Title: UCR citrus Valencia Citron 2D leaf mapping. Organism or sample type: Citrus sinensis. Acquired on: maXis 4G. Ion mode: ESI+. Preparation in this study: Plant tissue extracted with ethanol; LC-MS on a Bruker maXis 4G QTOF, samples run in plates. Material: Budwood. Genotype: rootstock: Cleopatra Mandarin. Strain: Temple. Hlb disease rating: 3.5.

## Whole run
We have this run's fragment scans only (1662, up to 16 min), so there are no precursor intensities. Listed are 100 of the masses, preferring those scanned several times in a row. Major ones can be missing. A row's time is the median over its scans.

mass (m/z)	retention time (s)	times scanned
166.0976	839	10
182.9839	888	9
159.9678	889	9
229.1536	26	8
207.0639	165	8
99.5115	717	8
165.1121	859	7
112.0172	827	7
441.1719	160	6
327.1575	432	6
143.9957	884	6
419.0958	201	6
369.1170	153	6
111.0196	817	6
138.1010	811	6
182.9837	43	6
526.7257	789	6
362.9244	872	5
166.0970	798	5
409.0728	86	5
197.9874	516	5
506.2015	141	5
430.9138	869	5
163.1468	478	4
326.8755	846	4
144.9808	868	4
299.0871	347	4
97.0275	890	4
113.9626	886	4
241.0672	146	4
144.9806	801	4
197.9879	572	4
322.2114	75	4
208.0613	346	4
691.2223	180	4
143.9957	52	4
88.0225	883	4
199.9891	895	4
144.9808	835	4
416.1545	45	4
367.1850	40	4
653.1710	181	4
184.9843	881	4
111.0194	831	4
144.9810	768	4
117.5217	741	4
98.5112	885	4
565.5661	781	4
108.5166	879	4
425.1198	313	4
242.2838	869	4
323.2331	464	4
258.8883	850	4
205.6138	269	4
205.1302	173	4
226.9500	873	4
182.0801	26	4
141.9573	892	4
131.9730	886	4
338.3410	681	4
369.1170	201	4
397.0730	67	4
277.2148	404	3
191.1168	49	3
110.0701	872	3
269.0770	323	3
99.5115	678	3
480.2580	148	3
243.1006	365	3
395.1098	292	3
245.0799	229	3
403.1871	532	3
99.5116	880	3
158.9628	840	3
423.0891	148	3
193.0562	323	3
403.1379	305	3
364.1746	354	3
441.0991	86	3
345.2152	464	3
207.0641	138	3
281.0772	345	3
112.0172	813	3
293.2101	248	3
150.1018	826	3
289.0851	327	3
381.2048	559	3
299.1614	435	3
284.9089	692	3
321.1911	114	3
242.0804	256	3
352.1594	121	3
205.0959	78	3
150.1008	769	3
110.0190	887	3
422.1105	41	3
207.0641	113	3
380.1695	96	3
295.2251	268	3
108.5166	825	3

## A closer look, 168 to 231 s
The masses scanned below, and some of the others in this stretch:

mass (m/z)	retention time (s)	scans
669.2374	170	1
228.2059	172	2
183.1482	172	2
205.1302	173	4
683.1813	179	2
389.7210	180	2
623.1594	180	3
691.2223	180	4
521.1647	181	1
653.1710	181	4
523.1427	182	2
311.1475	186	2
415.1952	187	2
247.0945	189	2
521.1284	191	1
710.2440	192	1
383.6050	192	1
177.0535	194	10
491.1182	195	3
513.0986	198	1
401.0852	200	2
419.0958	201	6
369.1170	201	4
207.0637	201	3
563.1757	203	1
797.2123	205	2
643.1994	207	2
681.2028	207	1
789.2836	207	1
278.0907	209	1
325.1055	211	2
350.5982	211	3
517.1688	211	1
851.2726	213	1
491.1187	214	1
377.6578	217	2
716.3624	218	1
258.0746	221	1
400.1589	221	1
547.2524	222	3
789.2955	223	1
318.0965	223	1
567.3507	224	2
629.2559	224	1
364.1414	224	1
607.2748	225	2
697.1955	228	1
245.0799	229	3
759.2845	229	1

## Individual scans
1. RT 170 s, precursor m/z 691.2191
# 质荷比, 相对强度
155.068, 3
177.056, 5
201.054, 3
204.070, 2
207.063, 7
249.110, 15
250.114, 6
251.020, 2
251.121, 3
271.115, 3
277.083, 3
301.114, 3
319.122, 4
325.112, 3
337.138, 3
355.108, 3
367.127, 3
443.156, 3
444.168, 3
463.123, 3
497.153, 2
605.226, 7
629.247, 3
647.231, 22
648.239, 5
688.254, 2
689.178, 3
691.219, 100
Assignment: Composition C31H40NaO16+; not identified further. Another ion of the same compound would help confirm this. (p = 0.90).
Peak assignments: 155.068 C6H12NaO3+; 201.054 C12H9O3+; 319.122 C10H23O11+; 325.112 C12H21O10+; 337.138 C19H22NaO4+; 443.156 C20H27O11+; 647.231 C30H40NaO14+; 691.219 C31H40NaO16+ (precursor)

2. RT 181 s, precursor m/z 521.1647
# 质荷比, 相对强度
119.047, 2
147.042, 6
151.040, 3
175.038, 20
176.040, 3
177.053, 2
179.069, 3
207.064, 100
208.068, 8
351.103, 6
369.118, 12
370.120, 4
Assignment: Tentative composition C25H29O12+. (p = 0.83).
Peak assignments: 147.042 C9H7O2+; 175.038 C10H7O3+; 207.064 C11H11O4+; 351.103 C17H19O8+; 369.118 C17H21O9+

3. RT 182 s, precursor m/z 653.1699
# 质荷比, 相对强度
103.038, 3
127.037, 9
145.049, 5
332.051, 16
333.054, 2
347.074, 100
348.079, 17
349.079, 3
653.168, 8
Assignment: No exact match. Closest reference: Spinacetin 3-gentiobioside, COc1cc(-c2oc3cc(O)c(OC)c(O)c3c(=O)c2OC2OC(COC3OC(CO)C(O)C(O)C3O)C(O)C(O)C2O)ccc1O ([M+H]+ 671.1818), shifted by -18.0106 (-H2O). That gives C29H33O17+. Probably water lost: an anhydro form, or an in-source dehydration ion of the same compound; the site is not known. The scaffold is a hypothesis.
Peak assignments: 127.037 C6H7O3+; 145.049 C6H9O4+; 347.074 C17H15O8+; 653.168 C29H33O17+ (precursor)

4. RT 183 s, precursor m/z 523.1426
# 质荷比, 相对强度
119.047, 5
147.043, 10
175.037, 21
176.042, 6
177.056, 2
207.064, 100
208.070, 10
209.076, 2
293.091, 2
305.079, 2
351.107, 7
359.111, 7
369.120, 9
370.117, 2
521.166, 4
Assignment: Ion C24H27O13+, likely [M+H]+ of C24H26O13; structure open. (p = 0.96). Likely class: Organooxygen compounds.
Peak assignments: 147.043 C9H7O2+; 175.037 C10H7O3+; 207.064 C11H11O4+; 351.107 C17H19O8+; 359.111 C19H19O7+

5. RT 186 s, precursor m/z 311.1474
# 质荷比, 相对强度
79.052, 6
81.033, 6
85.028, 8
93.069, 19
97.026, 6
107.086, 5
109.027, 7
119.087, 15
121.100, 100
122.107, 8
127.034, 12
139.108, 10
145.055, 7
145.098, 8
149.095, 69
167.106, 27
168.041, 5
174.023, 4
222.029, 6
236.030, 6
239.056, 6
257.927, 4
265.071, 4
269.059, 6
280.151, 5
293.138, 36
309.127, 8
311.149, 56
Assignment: Composition C16H23O6+; not identified further. (p = 1.00).
Peak assignments: 81.033 C5H5O+; 85.028 C4H5O2+; 93.069 C7H9+; 109.027 C6H5O2+; 121.100 C9H13+; 149.095 C10H13O+; 167.106 C10H15O2+; 293.138 C16H21O5+; 311.149 C16H23O6+ (precursor)

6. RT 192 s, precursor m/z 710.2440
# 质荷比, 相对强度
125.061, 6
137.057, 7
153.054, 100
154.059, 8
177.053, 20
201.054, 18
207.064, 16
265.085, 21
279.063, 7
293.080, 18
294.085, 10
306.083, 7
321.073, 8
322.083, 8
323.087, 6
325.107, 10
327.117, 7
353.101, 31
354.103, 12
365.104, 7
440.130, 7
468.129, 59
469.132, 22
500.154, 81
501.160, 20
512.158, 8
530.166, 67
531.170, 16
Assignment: Candidate ion formulas, none certain: C27H45NNaO19+ 0.10.

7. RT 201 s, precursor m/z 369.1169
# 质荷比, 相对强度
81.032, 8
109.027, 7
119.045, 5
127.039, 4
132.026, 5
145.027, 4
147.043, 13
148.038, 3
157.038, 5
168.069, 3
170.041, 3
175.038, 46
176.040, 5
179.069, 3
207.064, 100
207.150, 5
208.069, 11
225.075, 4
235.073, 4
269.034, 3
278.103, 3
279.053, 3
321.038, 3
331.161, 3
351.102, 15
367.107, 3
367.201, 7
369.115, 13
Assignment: Composition C17H21O9+; not identified further. (p = 1.00). Likely class: Cinnamic acids and derivatives.
Peak assignments: 81.032 C5H5O+; 109.027 C6H5O2+; 127.039 C6H7O3+; 145.027 C9H5O2+; 147.043 C9H7O2+; 175.038 C10H7O3+; 207.064 C11H11O4+; 225.075 C11H13O5+; 235.073 C16H11O2+; 369.115 C17H21O9+ (precursor)

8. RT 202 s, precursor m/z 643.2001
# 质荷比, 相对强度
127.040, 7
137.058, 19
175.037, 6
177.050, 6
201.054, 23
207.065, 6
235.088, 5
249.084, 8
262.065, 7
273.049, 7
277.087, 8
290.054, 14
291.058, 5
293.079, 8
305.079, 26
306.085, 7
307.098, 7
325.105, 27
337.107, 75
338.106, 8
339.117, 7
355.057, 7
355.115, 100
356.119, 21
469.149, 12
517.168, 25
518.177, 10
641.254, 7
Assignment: Composition C32H35O14+; not identified further. (p = 0.98). Likely class: 2-arylbenzofuran flavonoids.
Peak assignments: 137.058 C8H9O2+; 175.037 C10H7O3+; 201.054 C12H9O3+; 207.065 C11H11O4+; 293.079 C18H13O4+; 305.079 C19H13O4+; 325.105 C19H17O5+; 337.107 C20H17O5+; 339.117 C27H15+; 355.115 C20H19O6+; 517.168 C26H29O11+

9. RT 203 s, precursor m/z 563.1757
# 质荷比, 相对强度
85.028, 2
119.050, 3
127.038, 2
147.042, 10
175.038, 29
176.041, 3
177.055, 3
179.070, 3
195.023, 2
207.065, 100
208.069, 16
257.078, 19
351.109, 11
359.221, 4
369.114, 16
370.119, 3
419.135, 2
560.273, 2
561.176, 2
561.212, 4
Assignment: Ion C27H31O13+, likely [M+H]+ of C27H30O13; structure open. (p = 0.96).
Peak assignments: 175.038 C10H7O3+; 207.065 C11H11O4+; 257.078 C15H13O4+; 369.114 C17H21O9+

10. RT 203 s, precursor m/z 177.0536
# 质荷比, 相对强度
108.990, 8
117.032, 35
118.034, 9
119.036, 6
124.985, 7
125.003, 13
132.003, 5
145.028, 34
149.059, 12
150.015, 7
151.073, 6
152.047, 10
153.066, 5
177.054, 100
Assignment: Ion C10H9O3+, likely [M+H]+ of C10H8O3; structure open. (p = 0.90).
Peak assignments: 117.032 C8H5O+; 145.028 C9H5O2+; 149.059 C9H9O2+; 177.054 C10H9O3+ (precursor)

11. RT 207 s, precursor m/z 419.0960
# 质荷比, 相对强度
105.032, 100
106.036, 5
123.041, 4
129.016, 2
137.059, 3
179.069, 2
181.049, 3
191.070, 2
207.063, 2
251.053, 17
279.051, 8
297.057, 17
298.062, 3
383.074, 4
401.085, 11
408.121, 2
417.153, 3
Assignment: Composition C20H19O10+; not identified further. (p = 0.99). Likely class: Organooxygen compounds.
Peak assignments: 105.032 C7H5O+; 251.053 C12H11O6+; 297.057 C13H13O8+; 383.074 C20H15O8+; 401.085 C20H17O9+

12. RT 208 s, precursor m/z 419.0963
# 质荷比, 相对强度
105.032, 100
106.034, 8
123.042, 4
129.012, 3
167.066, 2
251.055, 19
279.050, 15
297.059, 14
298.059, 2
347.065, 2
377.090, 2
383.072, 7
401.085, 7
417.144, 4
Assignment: Composition C20H19O10+; not identified further. (p = 0.99). Likely class: Organooxygen compounds.
Peak assignments: 105.032 C7H5O+; 251.055 C12H11O6+; 279.050 C13H11O7+; 297.059 C13H13O8+; 383.072 C20H15O8+; 401.085 C20H17O9+

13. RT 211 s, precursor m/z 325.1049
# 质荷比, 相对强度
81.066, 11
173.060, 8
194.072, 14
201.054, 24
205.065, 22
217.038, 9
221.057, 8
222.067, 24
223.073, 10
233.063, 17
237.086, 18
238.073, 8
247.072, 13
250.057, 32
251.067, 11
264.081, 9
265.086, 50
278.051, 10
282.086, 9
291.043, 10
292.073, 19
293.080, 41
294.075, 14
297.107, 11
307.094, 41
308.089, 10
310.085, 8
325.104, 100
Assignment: Composition C19H17O5+; not identified further. May be an in-source fragment. (p = 0.96).
Peak assignments: 173.060 C11H9O2+; 201.054 C12H9O3+; 205.065 C15H9O+; 221.057 C15H9O2+; 247.072 C17H11O2+; 251.067 C16H11O3+; 265.086 C17H13O3+; 293.080 C18H13O4+; 307.094 C19H15O4+; 325.104 C19H17O5+ (precursor)

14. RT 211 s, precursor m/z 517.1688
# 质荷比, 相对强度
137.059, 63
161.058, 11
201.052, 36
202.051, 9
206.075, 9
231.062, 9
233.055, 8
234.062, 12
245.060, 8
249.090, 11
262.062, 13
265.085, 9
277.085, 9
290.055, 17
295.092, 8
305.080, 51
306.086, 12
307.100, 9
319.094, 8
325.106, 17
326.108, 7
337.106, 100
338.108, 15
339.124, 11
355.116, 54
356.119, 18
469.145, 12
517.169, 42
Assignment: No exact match. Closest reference: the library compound, COc1cc(C2Oc3c(OC)cc(C=CC(=O)OC4CC(O)(C(=O)O)CC(O)C4O)cc3C2CO)ccc1O ([M+H]+ 547.1810), shifted by -30.0106 (-CH2O). Likely C26H28O11, observed as [M+H]+. Treat the relationship as a lead only.
Peak assignments: 137.059 C8H9O2+; 161.058 C10H9O2+; 201.052 C12H9O3+; 245.060 C17H9O2+; 249.090 C17H13O2+; 265.085 C17H13O3+; 277.085 C18H13O3+; 295.092 C18H15O4+; 305.080 C19H13O4+; 307.100 C12H19O9+; 319.094 C20H15O4+; 325.106 C19H17O5+; 337.106 C20H17O5+; 355.116 C20H19O6+; 517.169 C26H29O11+ (precursor)

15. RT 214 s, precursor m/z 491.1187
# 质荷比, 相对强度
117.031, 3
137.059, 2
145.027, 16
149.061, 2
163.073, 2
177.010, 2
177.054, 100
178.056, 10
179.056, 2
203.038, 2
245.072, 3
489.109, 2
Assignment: Composition C23H23O12+; not identified further. (p = 0.98). Likely class: Cinnamic acids and derivatives.
Peak assignments: 145.027 C9H5O2+; 177.054 C10H9O3+

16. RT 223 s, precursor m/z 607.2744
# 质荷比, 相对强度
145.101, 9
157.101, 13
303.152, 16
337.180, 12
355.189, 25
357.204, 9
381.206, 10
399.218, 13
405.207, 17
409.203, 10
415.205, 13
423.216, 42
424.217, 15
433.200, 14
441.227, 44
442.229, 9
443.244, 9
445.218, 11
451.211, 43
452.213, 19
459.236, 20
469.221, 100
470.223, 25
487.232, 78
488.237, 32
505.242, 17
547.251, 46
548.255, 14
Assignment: Ion C31H43O12+, likely [M+H]+ of C31H42O12; structure open. (p = 0.95).
Peak assignments: 145.101 C11H13+; 157.101 C12H13+; 337.180 C22H25O3+; 355.189 C22H27O4+; 357.204 C22H29O4+; 381.206 C24H29O4+; 399.218 C17H35O10+; 405.207 C19H33O9+; 409.203 C18H33O10+; 423.216 C26H31O5+; 445.218 C25H33O7+; 451.211 C20H35O11+; 459.236 C26H35O7+; 487.232 C27H35O8+; 505.242 C27H37O9+; 547.251 C29H39O10+

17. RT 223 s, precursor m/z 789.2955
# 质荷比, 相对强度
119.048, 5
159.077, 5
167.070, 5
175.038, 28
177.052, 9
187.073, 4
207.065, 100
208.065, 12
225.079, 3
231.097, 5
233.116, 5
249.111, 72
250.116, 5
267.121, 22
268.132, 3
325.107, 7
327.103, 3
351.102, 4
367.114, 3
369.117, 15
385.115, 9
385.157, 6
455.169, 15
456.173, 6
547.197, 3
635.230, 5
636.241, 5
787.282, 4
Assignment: Ion C39H49O17+, likely [M+H]+ of C39H48O17; structure open. (p = 0.95). Likely class: Lignan glycosides.
Peak assignments: 119.048 C8H7O+; 167.070 C9H11O3+; 175.038 C10H7O3+; 177.052 C10H9O3+; 187.073 C12H11O2+; 207.065 C11H11O4+; 233.116 C14H17O3+; 249.111 C14H17O4+; 267.121 C14H19O5+; 325.107 C19H17O5+; 369.117 C17H21O9+; 385.157 C29H21O+; 635.230 C31H39O14+
Candidates for C39H48O17 [M+H]+, with the chance of each: COc1cc(C=CC(=O)OCC2OC(OCC3C(CO)Cc4cc(OC)c(O)c(OC)c4C3c3cc(OC)c(O)c(OC)c3)C(O)C(O)C2O)cc(OC)c1O (48%); COc1cc(C=CC(=O)OCC2OC(OCC3C(Cc4cc(OC)c(O)c(OC)c4)COC3c3cc(OC)c(O)c(OC)c3)C(O)C(O)C2O)cc(OC)c1O (6%); COc1cc(C=CC(=O)OCC2OC(OCC3C(OC)Cc4cc(OC)c(O)c(OC)c4C3c3cc(OC)c(O)c(OC)c3)C(O)C(O)C2O)cc(OC)c1O (6%); other (40%)

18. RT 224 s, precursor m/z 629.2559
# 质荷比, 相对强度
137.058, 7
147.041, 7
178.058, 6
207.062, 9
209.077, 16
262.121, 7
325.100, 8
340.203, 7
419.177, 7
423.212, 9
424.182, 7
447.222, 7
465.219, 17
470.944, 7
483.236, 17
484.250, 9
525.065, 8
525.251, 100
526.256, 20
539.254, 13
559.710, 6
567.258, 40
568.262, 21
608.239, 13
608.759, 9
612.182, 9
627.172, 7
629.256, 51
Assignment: Comes out with scan 16, and together they fit one molecule, C31H42O12, as [M+H]+ there and [M+Na]+ here. That would make the ion C31H42NaO12+.

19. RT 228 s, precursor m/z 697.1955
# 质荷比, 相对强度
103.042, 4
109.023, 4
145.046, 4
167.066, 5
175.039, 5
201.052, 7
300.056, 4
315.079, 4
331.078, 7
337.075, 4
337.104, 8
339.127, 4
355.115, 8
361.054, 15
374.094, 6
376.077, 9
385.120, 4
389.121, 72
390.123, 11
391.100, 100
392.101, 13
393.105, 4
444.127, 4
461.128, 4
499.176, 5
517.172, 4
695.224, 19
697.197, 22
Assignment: Ion C31H37O18+, likely [M+H]+ of C31H36O18; structure open. A better scan would help confirm this. (p = 0.90).
Peak assignments: 175.039 C10H7O3+; 201.052 C12H9O3+; 331.078 C17H15O7+; 337.075 C12H17O11+; 337.104 C20H17O5+; 355.115 C20H19O6+; 361.054 C17H13O9+; 389.121 C20H21O8+; 391.100 C19H19O9+; 697.197 C31H37O18+ (precursor)
Candidates for C31H36O18 [M+H]+, with the chance of each: COc1cc(-c2oc3c(OC)c(O)c(OC)c(OC)c3c(=O)c2OC2OC(COC(=O)CC(C)(O)CC(=O)O)C(O)C(O)C2O)ccc1O (23%); other (77%)

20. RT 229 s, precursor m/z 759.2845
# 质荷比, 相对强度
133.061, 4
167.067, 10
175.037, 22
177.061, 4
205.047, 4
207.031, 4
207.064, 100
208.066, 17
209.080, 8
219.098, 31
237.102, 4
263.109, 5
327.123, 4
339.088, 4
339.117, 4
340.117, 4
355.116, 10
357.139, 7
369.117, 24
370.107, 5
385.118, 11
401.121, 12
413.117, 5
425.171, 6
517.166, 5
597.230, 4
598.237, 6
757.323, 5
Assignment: Ion C38H47O16+, likely [M+H]+ of C38H46O16; structure open. (p = 0.84). Likely class: Lignan glycosides. A better scan would help confirm this.
Peak assignments: 175.037 C10H7O3+; 205.047 C11H9O4+; 207.064 C11H11O4+; 209.080 C11H13O4+; 263.109 C11H19O7+; 339.088 C12H19O11+; 355.116 C20H19O6+; 357.139 C13H25O11+; 369.117 C17H21O9+; 385.118 C28H17O2+; 401.121 C21H21O8+; 425.171 C28H25O4+; 517.166 C26H29O11+; 597.230 C32H37O11+
Candidates for C38H46O16 [M+H]+, with the chance of each: COc1cc(CC2COC(c3cc(OC)c(O)c(OC)c3)C2COC2OC(COC(=O)C=Cc3cc(OC)c(O)c(OC)c3)C(O)C(O)C2O)ccc1O (in silico) (11%); other (89%)

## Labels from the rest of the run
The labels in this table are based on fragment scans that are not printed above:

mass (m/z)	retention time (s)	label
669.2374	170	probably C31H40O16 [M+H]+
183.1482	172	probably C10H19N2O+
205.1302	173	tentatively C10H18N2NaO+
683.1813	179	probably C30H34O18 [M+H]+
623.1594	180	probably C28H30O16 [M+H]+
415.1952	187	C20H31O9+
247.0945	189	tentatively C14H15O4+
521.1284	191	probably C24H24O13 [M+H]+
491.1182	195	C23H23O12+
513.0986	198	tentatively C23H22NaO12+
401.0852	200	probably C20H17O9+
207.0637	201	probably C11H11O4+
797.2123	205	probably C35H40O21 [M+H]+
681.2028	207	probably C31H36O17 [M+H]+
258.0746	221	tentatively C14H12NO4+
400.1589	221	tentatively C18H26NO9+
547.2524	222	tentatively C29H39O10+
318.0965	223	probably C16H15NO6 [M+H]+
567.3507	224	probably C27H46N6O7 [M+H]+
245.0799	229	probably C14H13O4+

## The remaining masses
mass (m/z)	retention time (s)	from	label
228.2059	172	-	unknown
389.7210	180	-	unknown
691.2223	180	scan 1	probably C31H40NaO16+
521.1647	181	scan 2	tentatively C25H29O12+
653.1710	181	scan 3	C29H33O17+
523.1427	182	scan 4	probably C24H26O13 [M+H]+
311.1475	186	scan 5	C16H23O6+
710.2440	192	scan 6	unknown
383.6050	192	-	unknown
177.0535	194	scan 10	probably C10H8O3 [M+H]+
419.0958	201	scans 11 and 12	C20H19O10+
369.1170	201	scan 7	C17H21O9+
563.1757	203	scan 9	probably C27H30O13 [M+H]+
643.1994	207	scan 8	C32H35O14+
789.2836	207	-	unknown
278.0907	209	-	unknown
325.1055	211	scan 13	C19H17O5+
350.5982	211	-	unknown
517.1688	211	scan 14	probably C26H28O11 [M+H]+
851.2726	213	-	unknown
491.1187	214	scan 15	C23H23O12+
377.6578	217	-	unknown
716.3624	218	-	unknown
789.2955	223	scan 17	probably C39H48O17 [M+H]+
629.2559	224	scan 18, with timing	probably [M+Na]+ of the molecule that gives 607.2748 (C31H42O12)
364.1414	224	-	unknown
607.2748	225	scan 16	probably C31H42O12 [M+H]+
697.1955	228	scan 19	probably C31H36O18 [M+H]+
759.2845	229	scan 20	probably C38H46O16 [M+H]+

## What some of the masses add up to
- At 225 s, 2 masses probably come from one molecule, C31H42O12: 607.2748 [M+H]+ and 629.2559 [M+Na]+.